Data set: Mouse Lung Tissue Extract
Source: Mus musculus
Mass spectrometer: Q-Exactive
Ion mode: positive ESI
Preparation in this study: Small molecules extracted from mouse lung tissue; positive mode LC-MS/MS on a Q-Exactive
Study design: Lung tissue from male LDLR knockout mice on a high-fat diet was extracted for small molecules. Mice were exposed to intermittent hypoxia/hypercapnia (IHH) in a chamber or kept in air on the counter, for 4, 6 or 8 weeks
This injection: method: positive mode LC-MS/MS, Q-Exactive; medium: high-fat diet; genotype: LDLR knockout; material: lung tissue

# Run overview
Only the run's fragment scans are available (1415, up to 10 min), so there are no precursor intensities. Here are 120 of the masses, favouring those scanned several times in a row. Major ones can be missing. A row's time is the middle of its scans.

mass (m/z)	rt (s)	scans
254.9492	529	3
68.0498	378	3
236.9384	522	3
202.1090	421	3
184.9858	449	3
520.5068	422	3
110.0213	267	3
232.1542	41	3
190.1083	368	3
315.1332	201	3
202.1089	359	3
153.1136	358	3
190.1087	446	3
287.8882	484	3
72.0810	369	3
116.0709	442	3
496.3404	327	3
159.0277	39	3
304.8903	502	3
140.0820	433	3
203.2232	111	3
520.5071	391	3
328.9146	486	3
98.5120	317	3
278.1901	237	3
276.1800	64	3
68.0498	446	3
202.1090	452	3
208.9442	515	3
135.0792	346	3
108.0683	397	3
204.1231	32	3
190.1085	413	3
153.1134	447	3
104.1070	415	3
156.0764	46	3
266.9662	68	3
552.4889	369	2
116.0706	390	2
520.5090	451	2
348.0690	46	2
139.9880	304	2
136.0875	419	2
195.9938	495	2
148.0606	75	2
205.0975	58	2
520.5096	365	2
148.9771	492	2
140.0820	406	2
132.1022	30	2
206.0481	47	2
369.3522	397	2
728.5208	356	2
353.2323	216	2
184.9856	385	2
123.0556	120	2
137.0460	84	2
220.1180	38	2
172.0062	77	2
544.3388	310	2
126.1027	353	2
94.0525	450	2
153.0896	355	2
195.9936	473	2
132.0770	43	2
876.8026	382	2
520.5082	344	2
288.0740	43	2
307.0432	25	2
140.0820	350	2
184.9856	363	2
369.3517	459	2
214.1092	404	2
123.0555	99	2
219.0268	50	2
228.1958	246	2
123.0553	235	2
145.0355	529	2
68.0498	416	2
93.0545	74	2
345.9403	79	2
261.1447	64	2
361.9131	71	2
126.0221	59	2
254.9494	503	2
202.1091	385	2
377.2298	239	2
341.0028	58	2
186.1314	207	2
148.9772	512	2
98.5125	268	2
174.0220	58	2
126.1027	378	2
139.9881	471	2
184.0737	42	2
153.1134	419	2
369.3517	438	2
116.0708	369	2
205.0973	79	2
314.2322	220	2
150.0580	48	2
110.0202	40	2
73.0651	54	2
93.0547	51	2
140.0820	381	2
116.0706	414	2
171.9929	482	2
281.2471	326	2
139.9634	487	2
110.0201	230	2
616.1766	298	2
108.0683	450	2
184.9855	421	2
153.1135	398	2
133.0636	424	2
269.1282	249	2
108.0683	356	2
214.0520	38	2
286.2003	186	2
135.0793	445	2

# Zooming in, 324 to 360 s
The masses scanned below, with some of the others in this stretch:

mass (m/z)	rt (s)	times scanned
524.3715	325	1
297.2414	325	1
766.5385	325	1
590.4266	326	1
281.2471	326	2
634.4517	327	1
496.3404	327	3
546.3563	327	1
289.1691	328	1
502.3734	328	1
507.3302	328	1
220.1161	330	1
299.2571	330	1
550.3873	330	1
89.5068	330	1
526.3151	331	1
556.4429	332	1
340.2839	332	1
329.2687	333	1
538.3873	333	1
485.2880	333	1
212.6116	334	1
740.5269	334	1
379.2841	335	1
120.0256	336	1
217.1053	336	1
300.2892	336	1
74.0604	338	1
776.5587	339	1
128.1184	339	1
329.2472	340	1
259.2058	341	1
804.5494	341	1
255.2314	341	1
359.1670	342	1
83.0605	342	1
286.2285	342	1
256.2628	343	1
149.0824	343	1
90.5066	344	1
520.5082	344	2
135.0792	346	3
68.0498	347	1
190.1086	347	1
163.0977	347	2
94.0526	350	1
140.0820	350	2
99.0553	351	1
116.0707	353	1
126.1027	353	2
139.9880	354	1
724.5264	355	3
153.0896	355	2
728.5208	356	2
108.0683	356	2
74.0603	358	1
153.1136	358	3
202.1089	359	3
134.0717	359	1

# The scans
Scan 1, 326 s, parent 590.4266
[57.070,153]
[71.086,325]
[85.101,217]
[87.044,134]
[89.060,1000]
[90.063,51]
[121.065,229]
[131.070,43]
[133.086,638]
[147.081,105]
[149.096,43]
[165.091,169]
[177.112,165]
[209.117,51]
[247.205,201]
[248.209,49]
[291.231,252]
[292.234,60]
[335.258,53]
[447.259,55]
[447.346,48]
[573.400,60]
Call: Tentatively CCCCCCCCCc1ccc(OCCOCCOCCOCCOCCOCCOCCOCCO)cc1 or a related isomer (C31H56O9, [M+NH4]+). Estimated probability 0.52.
Structure candidates for C31H56O9 [M+NH4]+, most likely first:
  CCCCCCCCCc1ccc(OCCOCCOCCOCCOCCOCCOCCOCCO)cc1: 0.30
  CCCCCCC(C)(C)c1ccc(OCCOCCOCCOCCOCCOCCOCCOCCO)cc1: 0.20
  other: 0.50
Assigned peaks:
  57.070 C4H9+
  71.086 C5H11+
  85.101 C6H13+
  87.044 C4H7O2+
  121.065 C8H9O+
  131.070 C6H11O3+
  147.081 C10H11O+
  149.096 C10H13O+
  165.091 C10H13O2+
  209.117 C12H17O3+
  247.205 C17H27O+
  291.231 C19H31O2+
  447.259 C22H39O9+
  447.346 C28H47O4+
  573.400 C31H57O9+

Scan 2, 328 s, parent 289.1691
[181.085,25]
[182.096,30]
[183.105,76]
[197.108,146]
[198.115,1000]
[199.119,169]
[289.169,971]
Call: Tentatively DTPD, Cc1ccccc1Nc1ccc(Nc2ccccc2C)cc1 (C20H20N2, [M+H]+). Estimated probability 0.68. Likely class: Benzene and substituted derivatives.
Structure candidates for C20H20N2 [M+H]+, most likely first:
  DTPD, Cc1ccccc1Nc1ccc(Nc2ccccc2C)cc1: 0.68
  1-N,4-N-bis(4-methylphenyl)benzene-1,4-diamine, Cc1ccc(Nc2ccc(Nc3ccc(C)cc3)cc2)cc1: 0.08
  1-N,4-N-bis(3-methylphenyl)benzene-1,4-diamine, Cc1cccc(Nc2ccc(Nc3cccc(C)c3)cc2)c1: 0.03
  other: 0.21
Assigned peaks:
  197.108 C13H13N2+
  198.115 C13H14N2+•
  289.169 C20H21N2+ (precursor)

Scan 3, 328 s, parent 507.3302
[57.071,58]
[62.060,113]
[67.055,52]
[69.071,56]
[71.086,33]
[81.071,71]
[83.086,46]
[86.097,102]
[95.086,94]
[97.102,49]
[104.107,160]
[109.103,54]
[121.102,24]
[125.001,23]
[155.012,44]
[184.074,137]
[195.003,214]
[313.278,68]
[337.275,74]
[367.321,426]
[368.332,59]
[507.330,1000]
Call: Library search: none. No confident formula. By mass alone: 121.102 C9H13+, 104.107 C5H14NO+, 97.102 C7H13+, 95.086 C7H11+, 86.097 C5H12N+, 83.086 C6H11+, 81.071 C6H9+, 71.086 C5H11+, 69.071 C5H9+, 67.055 C5H7+, 62.060 C2H8NO+, 57.071 C4H9+.

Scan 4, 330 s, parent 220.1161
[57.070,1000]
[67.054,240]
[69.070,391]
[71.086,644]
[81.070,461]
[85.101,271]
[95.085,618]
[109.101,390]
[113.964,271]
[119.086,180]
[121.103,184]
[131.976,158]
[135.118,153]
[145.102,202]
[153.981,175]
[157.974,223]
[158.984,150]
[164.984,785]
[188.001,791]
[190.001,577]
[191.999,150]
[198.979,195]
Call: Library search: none. No confident formula. By mass alone: 145.102 C11H13+, 119.086 C9H11+, 109.101 C8H13+, 95.085 C7H11+, 81.070 C6H9+, 69.070 C5H9+, 67.054 C5H7+, 57.070 C4H9+.

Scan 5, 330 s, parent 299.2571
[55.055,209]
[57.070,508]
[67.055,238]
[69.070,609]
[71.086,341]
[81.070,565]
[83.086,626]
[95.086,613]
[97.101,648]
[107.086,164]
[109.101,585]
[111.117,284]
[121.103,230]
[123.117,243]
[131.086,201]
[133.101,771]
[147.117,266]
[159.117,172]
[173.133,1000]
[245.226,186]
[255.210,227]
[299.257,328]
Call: Composition C18H35O3+; not identified further. Estimated probability 1.00.
Assigned peaks:
  55.055 C4H7+
  57.070 C4H9+
  67.055 C5H7+
  69.070 C5H9+
  71.086 C5H11+
  81.070 C6H9+
  83.086 C6H11+
  95.086 C7H11+
  97.101 C7H13+
  107.086 C8H11+
  109.101 C8H13+
  111.117 C8H15+
  123.117 C9H15+
  131.086 C10H11+
  133.101 C10H13+
  147.117 C11H15+
  159.117 C12H15+
  245.226 C18H29+
  299.257 C18H35O3+ (precursor)

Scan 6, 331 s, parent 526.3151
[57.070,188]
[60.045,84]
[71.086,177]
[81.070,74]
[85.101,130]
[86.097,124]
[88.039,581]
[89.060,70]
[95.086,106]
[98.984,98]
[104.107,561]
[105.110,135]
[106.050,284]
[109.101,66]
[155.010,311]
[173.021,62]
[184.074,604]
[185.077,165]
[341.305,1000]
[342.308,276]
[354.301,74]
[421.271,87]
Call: A weak lead: LPS 18:0, C24H48NO9P, [M+H]+. Estimated probability 0.92.
Assigned peaks:
  57.070 C4H9+
  60.045 C2H6NO+
  71.086 C5H11+
  81.070 C6H9+
  85.101 C6H13+
  86.097 C5H12N+
  88.039 C3H6NO2+
  89.060 C4H9O2+
  95.086 C7H11+
  98.984 H4O4P+
  104.107 C5H14NO+
  106.050 C3H8NO3+
  109.101 C8H13+
  155.010 C3H8O5P+
  173.021 C3H10O6P+
  184.074 C5H15NO4P+
  341.305 C21H41O3+
  354.301 C21H40NO3+
  421.271 C21H42O6P+

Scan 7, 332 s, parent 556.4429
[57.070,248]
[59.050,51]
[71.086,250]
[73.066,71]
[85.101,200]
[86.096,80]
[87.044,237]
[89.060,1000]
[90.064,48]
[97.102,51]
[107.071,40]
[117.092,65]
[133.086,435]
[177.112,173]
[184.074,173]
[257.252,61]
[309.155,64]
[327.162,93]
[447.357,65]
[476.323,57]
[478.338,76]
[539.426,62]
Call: Likely Octaethylene glycol monododecyl ether, CCCCCCCCCCCCOCCOCCOCCOCCOCCOCCOCCOCCO or a close isomer (C28H58O9, [M+NH4]+). Estimated probability 0.72.
Assigned peaks:
  57.070 C4H9+
  59.050 C3H7O+
  71.086 C5H11+
  73.066 C4H9O+
  85.101 C6H13+
  87.044 C4H7O2+
  89.060 C4H9O2+
  97.102 C7H13+
  133.086 C6H13O3+
  177.112 C8H17O4+

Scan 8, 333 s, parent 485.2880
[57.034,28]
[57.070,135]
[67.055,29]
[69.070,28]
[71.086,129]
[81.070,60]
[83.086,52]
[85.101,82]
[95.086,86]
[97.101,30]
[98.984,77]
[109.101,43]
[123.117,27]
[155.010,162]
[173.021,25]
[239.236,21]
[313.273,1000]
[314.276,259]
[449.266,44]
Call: Level 3: C22H45O9P | [M+H]+ | LPG 16:0 or isomer.
Assigned peaks:
  109.101 C8H13+
  155.010 C3H8O5P+
  173.021 C3H10O6P+
  239.236 C16H31O+
  313.273 C19H37O3+
  449.266 C22H42O7P+

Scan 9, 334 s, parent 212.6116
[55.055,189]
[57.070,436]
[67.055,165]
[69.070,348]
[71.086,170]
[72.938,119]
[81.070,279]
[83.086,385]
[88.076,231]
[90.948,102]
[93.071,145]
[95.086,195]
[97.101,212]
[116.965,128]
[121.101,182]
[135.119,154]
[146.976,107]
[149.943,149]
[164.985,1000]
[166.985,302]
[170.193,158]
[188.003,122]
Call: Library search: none. No confident formula.

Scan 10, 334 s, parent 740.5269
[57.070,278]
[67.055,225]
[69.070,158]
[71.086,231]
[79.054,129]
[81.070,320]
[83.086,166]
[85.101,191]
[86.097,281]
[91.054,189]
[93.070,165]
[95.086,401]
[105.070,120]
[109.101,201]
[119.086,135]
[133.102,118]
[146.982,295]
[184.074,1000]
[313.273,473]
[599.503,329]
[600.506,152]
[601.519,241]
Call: Composition C41H75NO8P+; not identified further. Estimated probability 1.00.
Assigned peaks:
  57.070 C4H9+
  67.055 C5H7+
  69.070 C5H9+
  71.086 C5H11+
  79.054 C6H7+
  81.070 C6H9+
  83.086 C6H11+
  85.101 C6H13+
  86.097 C5H12N+
  91.054 C7H7+
  93.070 C7H9+
  95.086 C7H11+
  105.070 C8H9+
  109.101 C8H13+
  119.086 C9H11+
  133.102 C10H13+
  184.074 C5H15NO4P+
  313.273 C19H37O3+
  599.503 C39H67O4+
  601.519 C39H69O4+

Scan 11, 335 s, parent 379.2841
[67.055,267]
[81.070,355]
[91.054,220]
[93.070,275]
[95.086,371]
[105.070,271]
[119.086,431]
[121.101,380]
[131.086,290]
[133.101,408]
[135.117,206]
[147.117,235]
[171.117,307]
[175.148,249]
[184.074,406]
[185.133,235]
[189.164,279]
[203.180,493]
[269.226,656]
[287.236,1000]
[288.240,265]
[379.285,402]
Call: Formula C23H38O4 ([M+H]+), rings plus double bonds: 5. No structure assigned.
Assigned peaks:
  67.055 C5H7+
  81.070 C6H9+
  91.054 C7H7+
  93.070 C7H9+
  95.086 C7H11+
  105.070 C8H9+
  119.086 C9H11+
  121.101 C9H13+
  131.086 C10H11+
  133.101 C10H13+
  135.117 C10H15+
  147.117 C11H15+
  171.117 C13H15+
  175.148 C13H19+
  185.133 C14H17+
  189.164 C14H21+
  203.180 C15H23+
  269.226 C20H29+
  287.236 C20H31O+
  379.285 C23H39O4+ (precursor)

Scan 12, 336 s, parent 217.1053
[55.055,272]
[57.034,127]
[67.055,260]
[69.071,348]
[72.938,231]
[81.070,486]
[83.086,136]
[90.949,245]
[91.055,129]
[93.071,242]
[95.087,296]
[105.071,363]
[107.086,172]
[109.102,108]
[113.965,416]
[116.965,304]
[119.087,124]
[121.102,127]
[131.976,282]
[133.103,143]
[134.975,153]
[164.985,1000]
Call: Ion formula probably C10H17O5+. The call may need more than this one scan.

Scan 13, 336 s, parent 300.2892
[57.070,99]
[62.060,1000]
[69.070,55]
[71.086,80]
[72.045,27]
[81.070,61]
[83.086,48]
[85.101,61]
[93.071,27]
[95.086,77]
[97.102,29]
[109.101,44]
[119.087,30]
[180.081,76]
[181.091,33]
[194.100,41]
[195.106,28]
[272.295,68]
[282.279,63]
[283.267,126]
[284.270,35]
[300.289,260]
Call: Palmitoylethanolamide, C18H37NO2, [M+H]+, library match (level 2). SMILES CCCCCCCCCCCCCCCC(=O)NCCO In shorthand, NAE 16:0. Chain isomers are possible.
Assigned peaks:
  57.070 C4H9+
  62.060 C2H8NO+
  69.070 C5H9+
  71.086 C5H11+
  81.070 C6H9+
  83.086 C6H11+
  85.101 C6H13+
  95.086 C7H11+
  97.102 C7H13+
  109.101 C8H13+
  282.279 C18H36NO+
  300.289 C18H38NO2+ (precursor)

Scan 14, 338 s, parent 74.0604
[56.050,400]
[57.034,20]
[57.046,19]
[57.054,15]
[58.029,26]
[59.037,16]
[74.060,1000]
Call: Ion C3H8NO+, likely [M+H]+ of C3H7NO; structure open. Estimated probability 0.96.
Structure candidates for C3H7NO [M+H]+, most likely first:
  Aminoacetone, CC(=O)CN: 0.42
  Acetone oxime, CC(C)=NO: 0.06
  N-Methylacetamide, CNC(C)=O: 0.03
  3-Aminopropanal, NCCC=O: 0.03
  other: 0.46
Assigned peaks:
  56.050 C3H6N+
  57.034 C3H5O+
  58.029 C2H4NO+
  74.060 C3H8NO+ (precursor)

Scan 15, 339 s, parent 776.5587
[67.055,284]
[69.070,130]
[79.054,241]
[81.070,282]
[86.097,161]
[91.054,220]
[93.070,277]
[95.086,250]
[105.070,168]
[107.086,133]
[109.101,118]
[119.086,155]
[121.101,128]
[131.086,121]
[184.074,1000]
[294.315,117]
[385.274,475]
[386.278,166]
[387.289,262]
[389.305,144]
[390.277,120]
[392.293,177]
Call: Composition C45H79NO7P+; not identified further. Estimated probability 0.99. Likely class: Glycerophospholipids.
Assigned peaks:
  67.055 C5H7+
  69.070 C5H9+
  79.054 C6H7+
  81.070 C6H9+
  86.097 C5H12N+
  91.054 C7H7+
  93.070 C7H9+
  95.086 C7H11+
  105.070 C8H9+
  107.086 C8H11+
  109.101 C8H13+
  119.086 C9H11+
  121.101 C9H13+
  131.086 C10H11+
  184.074 C5H15NO4P+
  294.315 C20H40N+
  387.289 C25H39O3+
  389.305 C25H41O3+
  390.277 C20H41NO4P+

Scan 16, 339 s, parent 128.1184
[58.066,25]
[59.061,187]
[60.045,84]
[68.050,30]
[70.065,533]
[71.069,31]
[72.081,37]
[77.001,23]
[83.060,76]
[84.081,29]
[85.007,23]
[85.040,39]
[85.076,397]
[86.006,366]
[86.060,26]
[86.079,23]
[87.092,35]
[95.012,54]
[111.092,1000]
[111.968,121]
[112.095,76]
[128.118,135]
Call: Composition C6H14N3+; not identified further. Estimated probability 1.00.
Structure candidates for C6H13N3 [M+H]+, most likely first:
  2-(2-methyl-4,5-dihydroimidazol-1-yl)ethanamine, CC1=NCCN1CCN: 0.10
  other: 0.90
Assigned peaks:
  59.061 C2H7N2+
  70.065 C4H8N+
  83.060 C4H7N2+
  85.076 C4H9N2+
  111.092 C6H11N2+
  128.118 C6H14N3+ (precursor)

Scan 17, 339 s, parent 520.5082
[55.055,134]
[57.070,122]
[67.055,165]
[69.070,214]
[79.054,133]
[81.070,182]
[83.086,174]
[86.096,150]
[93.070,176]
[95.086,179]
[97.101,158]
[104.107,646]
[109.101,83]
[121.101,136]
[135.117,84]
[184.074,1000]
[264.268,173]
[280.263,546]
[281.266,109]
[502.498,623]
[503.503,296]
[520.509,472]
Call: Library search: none. No confident formula. Losses from the precursor: H2O to 502.498. By mass alone: 135.117 C10H15+, 121.101 C9H13+, 109.101 C8H13+, 104.107 C5H14NO+, 97.101 C7H13+, 95.086 C7H11+, 93.070 C7H9+, 86.096 C5H12N+, 83.086 C6H11+, 81.070 C6H9+, 79.054 C6H7+, 69.070 C5H9+, 67.055 C5H7+, 57.070 C4H9+, 55.055 C4H7+.

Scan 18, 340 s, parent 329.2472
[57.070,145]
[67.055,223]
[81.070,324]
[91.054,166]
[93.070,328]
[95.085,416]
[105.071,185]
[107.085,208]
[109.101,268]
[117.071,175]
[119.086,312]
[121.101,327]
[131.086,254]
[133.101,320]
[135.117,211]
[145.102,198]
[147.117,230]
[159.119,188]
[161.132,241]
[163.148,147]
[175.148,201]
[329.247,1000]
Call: Composition C22H33O2+; not identified further. Estimated probability 1.00.
Assigned peaks:
  57.070 C4H9+
  67.055 C5H7+
  81.070 C6H9+
  91.054 C7H7+
  93.070 C7H9+
  95.085 C7H11+
  105.071 C8H9+
  107.085 C8H11+
  109.101 C8H13+
  119.086 C9H11+
  121.101 C9H13+
  131.086 C10H11+
  133.101 C10H13+
  135.117 C10H15+
  145.102 C11H13+
  147.117 C11H15+
  161.132 C12H17+
  163.148 C12H19+
  175.148 C13H19+
  329.247 C22H33O2+ (precursor)

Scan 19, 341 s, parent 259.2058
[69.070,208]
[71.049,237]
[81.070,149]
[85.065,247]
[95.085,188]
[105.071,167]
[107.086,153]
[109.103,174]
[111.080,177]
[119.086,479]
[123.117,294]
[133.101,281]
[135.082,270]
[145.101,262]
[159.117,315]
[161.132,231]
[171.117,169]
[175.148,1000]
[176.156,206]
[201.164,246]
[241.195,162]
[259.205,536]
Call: Composition C18H27O+; not identified further. Estimated probability 1.00. Likely class: Prenol lipids.
Assigned peaks:
  69.070 C5H9+
  71.049 C4H7O+
  81.070 C6H9+
  85.065 C5H9O+
  95.085 C7H11+
  107.086 C8H11+
  111.080 C7H11O+
  119.086 C9H11+
  123.117 C9H15+
  133.101 C10H13+
  145.101 C11H13+
  159.117 C12H15+
  161.132 C12H17+
  171.117 C13H15+
  175.148 C13H19+
  176.156 C13H20+•
  201.164 C15H21+
  241.195 C18H25+
  259.205 C18H27O+ (precursor)

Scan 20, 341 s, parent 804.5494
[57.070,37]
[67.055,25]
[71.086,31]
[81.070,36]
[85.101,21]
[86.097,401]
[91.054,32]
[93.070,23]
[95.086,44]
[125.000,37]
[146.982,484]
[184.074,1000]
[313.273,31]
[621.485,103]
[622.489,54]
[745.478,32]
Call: Ion formula probably C44H80NNaO8P+. Estimated probability 0.88. Likely class: Glycerophospholipids.
Assigned peaks:
  86.097 C5H12N+
  95.086 C7H11+
  146.982 C2H5NaO4P+

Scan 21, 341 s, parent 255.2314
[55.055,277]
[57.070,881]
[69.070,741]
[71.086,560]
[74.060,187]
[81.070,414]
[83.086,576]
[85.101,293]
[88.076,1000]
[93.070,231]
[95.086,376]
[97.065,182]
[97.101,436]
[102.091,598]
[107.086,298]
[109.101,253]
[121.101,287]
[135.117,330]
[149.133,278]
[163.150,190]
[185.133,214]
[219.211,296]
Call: Composition C16H31O2+; not identified further. A better scan would help confirm this. Estimated probability 0.98.
Assigned peaks:
  55.055 C4H7+
  57.070 C4H9+
  69.070 C5H9+
  71.086 C5H11+
  81.070 C6H9+
  83.086 C6H11+
  85.101 C6H13+
  93.070 C7H9+
  95.086 C7H11+
  97.065 C6H9O+
  97.101 C7H13+
  107.086 C8H11+
  109.101 C8H13+
  121.101 C9H13+
  135.117 C10H15+
  219.211 C16H27+

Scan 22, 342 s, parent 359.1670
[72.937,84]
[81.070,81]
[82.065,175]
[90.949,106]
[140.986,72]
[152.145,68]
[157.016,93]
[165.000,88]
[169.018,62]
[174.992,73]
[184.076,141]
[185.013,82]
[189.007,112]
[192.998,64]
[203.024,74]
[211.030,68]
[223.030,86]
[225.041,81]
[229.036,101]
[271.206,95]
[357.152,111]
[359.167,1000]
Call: Likely metal adduct ion. Estimated probability 0.58.

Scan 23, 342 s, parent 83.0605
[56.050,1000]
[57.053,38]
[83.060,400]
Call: Ion C4H7N2+, likely [M+H]+ of C4H6N2; structure open. Estimated probability 0.95.
Structure candidates for C4H6N2 [M+H]+, most likely first:
  Fomepizole, Cc1cn[nH]c1: 0.39
  4-methylimidazole, Cc1cnc[nH]1: 0.09
  other: 0.52
Assigned peaks:
  56.050 C3H6N+
  83.060 C4H7N2+ (precursor)

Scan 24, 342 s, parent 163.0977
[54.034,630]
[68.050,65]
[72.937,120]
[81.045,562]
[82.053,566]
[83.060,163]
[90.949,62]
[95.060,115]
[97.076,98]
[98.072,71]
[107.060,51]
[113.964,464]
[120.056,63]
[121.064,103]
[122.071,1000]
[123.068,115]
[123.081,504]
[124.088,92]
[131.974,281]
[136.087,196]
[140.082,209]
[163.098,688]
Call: Composition C8H11N4+; not identified further. Estimated probability 1.00.
Assigned peaks:
  54.034 C3H4N+
  68.050 C4H6N+
  81.045 C4H5N2+
  83.060 C4H7N2+
  95.060 C5H7N2+
  97.076 C5H9N2+
  98.072 C4H8N3+
  107.060 C6H7N2+
  120.056 C6H6N3+
  121.064 C6H7N3+•
  122.071 C6H8N3+
  124.088 C6H10N3+
  136.087 C7H10N3+
  163.098 C8H11N4+ (precursor)

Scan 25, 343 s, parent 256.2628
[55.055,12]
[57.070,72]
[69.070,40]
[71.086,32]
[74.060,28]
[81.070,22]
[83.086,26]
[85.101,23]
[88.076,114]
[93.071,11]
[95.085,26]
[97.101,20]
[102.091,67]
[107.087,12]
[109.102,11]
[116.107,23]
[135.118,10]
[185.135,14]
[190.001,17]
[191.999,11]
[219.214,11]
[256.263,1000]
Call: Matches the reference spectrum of Palmitamide. Formula C16H33NO, ion [M+H]+, structure CCCCCCCCCCCCCCCC(N)=O. Chain, branch and double-bond positions are not determined.
Assigned peaks:
  55.055 C4H7+
  57.070 C4H9+
  69.070 C5H9+
  71.086 C5H11+
  74.060 C3H8NO+
  81.070 C6H9+
  83.086 C6H11+
  85.101 C6H13+
  88.076 C4H10NO+
  93.071 C7H9+
  95.085 C7H11+
  97.101 C7H13+
  102.091 C5H12NO+
  109.102 C8H13+
  116.107 C6H14NO+
  256.263 C16H34NO+ (precursor)

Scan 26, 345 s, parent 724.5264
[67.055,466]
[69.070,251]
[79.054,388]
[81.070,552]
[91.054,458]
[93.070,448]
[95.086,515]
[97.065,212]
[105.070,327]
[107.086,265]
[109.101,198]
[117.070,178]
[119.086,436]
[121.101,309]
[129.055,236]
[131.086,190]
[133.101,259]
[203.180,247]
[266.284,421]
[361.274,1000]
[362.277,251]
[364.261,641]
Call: Composition C41H75NO7P+; not identified further. Estimated probability 1.00.
Assigned peaks:
  67.055 C5H7+
  69.070 C5H9+
  79.054 C6H7+
  81.070 C6H9+
  91.054 C7H7+
  93.070 C7H9+
  95.086 C7H11+
  97.065 C6H9O+
  105.070 C8H9+
  107.086 C8H11+
  109.101 C8H13+
  117.070 C9H9+
  119.086 C9H11+
  121.101 C9H13+
  129.055 C6H9O3+
  131.086 C10H11+
  133.101 C10H13+
  203.180 C15H23+
  266.284 C18H36N+
  361.274 C23H37O3+
  364.261 C18H39NO4P+

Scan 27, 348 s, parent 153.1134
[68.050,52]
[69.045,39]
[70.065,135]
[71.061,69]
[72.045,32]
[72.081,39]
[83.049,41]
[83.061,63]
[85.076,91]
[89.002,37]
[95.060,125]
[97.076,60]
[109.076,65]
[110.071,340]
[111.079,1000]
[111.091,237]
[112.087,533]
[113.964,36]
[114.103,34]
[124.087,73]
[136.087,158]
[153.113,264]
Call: Composition C7H13N4+; not identified further. Estimated probability 1.00.
Assigned peaks:
  68.050 C4H6N+
  70.065 C4H8N+
  71.061 C3H7N2+
  83.061 C4H7N2+
  85.076 C4H9N2+
  95.060 C5H7N2+
  97.076 C5H9N2+
  109.076 C6H9N2+
  110.071 C5H8N3+
  111.091 C6H11N2+
  112.087 C5H10N3+
  124.087 C6H10N3+
  136.087 C7H10N3+
  153.113 C7H13N4+ (precursor)

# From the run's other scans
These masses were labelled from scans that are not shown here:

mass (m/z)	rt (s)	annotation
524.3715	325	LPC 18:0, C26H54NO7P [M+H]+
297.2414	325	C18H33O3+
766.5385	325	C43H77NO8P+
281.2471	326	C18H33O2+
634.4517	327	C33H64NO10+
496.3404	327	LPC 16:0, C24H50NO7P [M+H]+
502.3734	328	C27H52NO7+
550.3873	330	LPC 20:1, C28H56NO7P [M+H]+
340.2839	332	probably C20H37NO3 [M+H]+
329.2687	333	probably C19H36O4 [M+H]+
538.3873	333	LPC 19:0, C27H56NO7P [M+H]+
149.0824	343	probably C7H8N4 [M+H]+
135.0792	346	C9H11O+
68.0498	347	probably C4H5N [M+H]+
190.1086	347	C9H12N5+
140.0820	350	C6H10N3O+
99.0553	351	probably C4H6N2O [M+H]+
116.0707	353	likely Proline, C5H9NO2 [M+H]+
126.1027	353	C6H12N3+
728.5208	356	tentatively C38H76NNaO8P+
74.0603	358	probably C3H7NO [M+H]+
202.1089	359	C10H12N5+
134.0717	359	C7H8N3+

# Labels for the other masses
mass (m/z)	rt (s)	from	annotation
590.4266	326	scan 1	tentatively CCCCCCCCCc1ccc(OCCOCCOCCOCCOCCOCCOCCOCCO)cc1 or an isomer, C31H56O9 [M+NH4]+, usually a lab contaminant
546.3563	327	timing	probably [M+Na]+ of the molecule that gives 524.3715 (LPC 18:0)
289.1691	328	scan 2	tentatively DTPD, C20H20N2 [M+H]+, usually a lab contaminant
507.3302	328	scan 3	unlabelled
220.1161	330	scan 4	unlabelled
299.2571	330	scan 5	C18H35O3+
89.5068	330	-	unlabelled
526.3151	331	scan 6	tentatively LPS 18:0, C24H48NO9P [M+H]+
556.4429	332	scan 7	likely Octaethylene glycol monododecyl ether or an isomer, C28H58O9 [M+NH4]+, usually a lab contaminant
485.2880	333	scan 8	tentatively LPG 16:0 or an isomer, C22H45O9P [M+H]+
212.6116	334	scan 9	unlabelled
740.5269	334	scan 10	C41H75NO8P+
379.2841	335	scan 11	probably C23H38O4 [M+H]+
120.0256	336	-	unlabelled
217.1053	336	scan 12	tentatively C10H17O5+
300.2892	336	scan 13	putatively Palmitoylethanolamide or an isomer, C18H37NO2 [M+H]+
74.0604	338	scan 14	probably C3H7NO [M+H]+
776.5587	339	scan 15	C45H79NO7P+
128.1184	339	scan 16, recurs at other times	C6H14N3+ (perhaps background, or a peak's tail)
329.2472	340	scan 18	C22H33O2+
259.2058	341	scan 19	C18H27O+
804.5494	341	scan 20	tentatively C44H80NNaO8P+
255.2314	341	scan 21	probably C16H31O2+
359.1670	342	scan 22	probably a metal adduct ion
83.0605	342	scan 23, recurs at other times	probably C4H6N2 [M+H]+ (perhaps background, or a peak's tail)
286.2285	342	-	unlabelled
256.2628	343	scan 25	putatively Palmitamide or an isomer, C16H33NO [M+H]+, usually a lab contaminant
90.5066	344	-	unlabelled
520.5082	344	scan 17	unlabelled
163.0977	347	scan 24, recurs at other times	C8H11N4+ (perhaps background, or a peak's tail)
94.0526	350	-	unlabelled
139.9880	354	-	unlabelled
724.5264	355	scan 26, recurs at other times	C41H75NO7P+ (perhaps background, or a peak's tail)
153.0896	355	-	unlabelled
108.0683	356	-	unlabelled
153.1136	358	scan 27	C7H13N4+

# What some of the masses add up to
- At 325 s, 2 masses probably come from one molecule, LPC 18:0 (C26H54NO7P): 524.3715 [M+H]+ and 546.3563 [M+Na]+.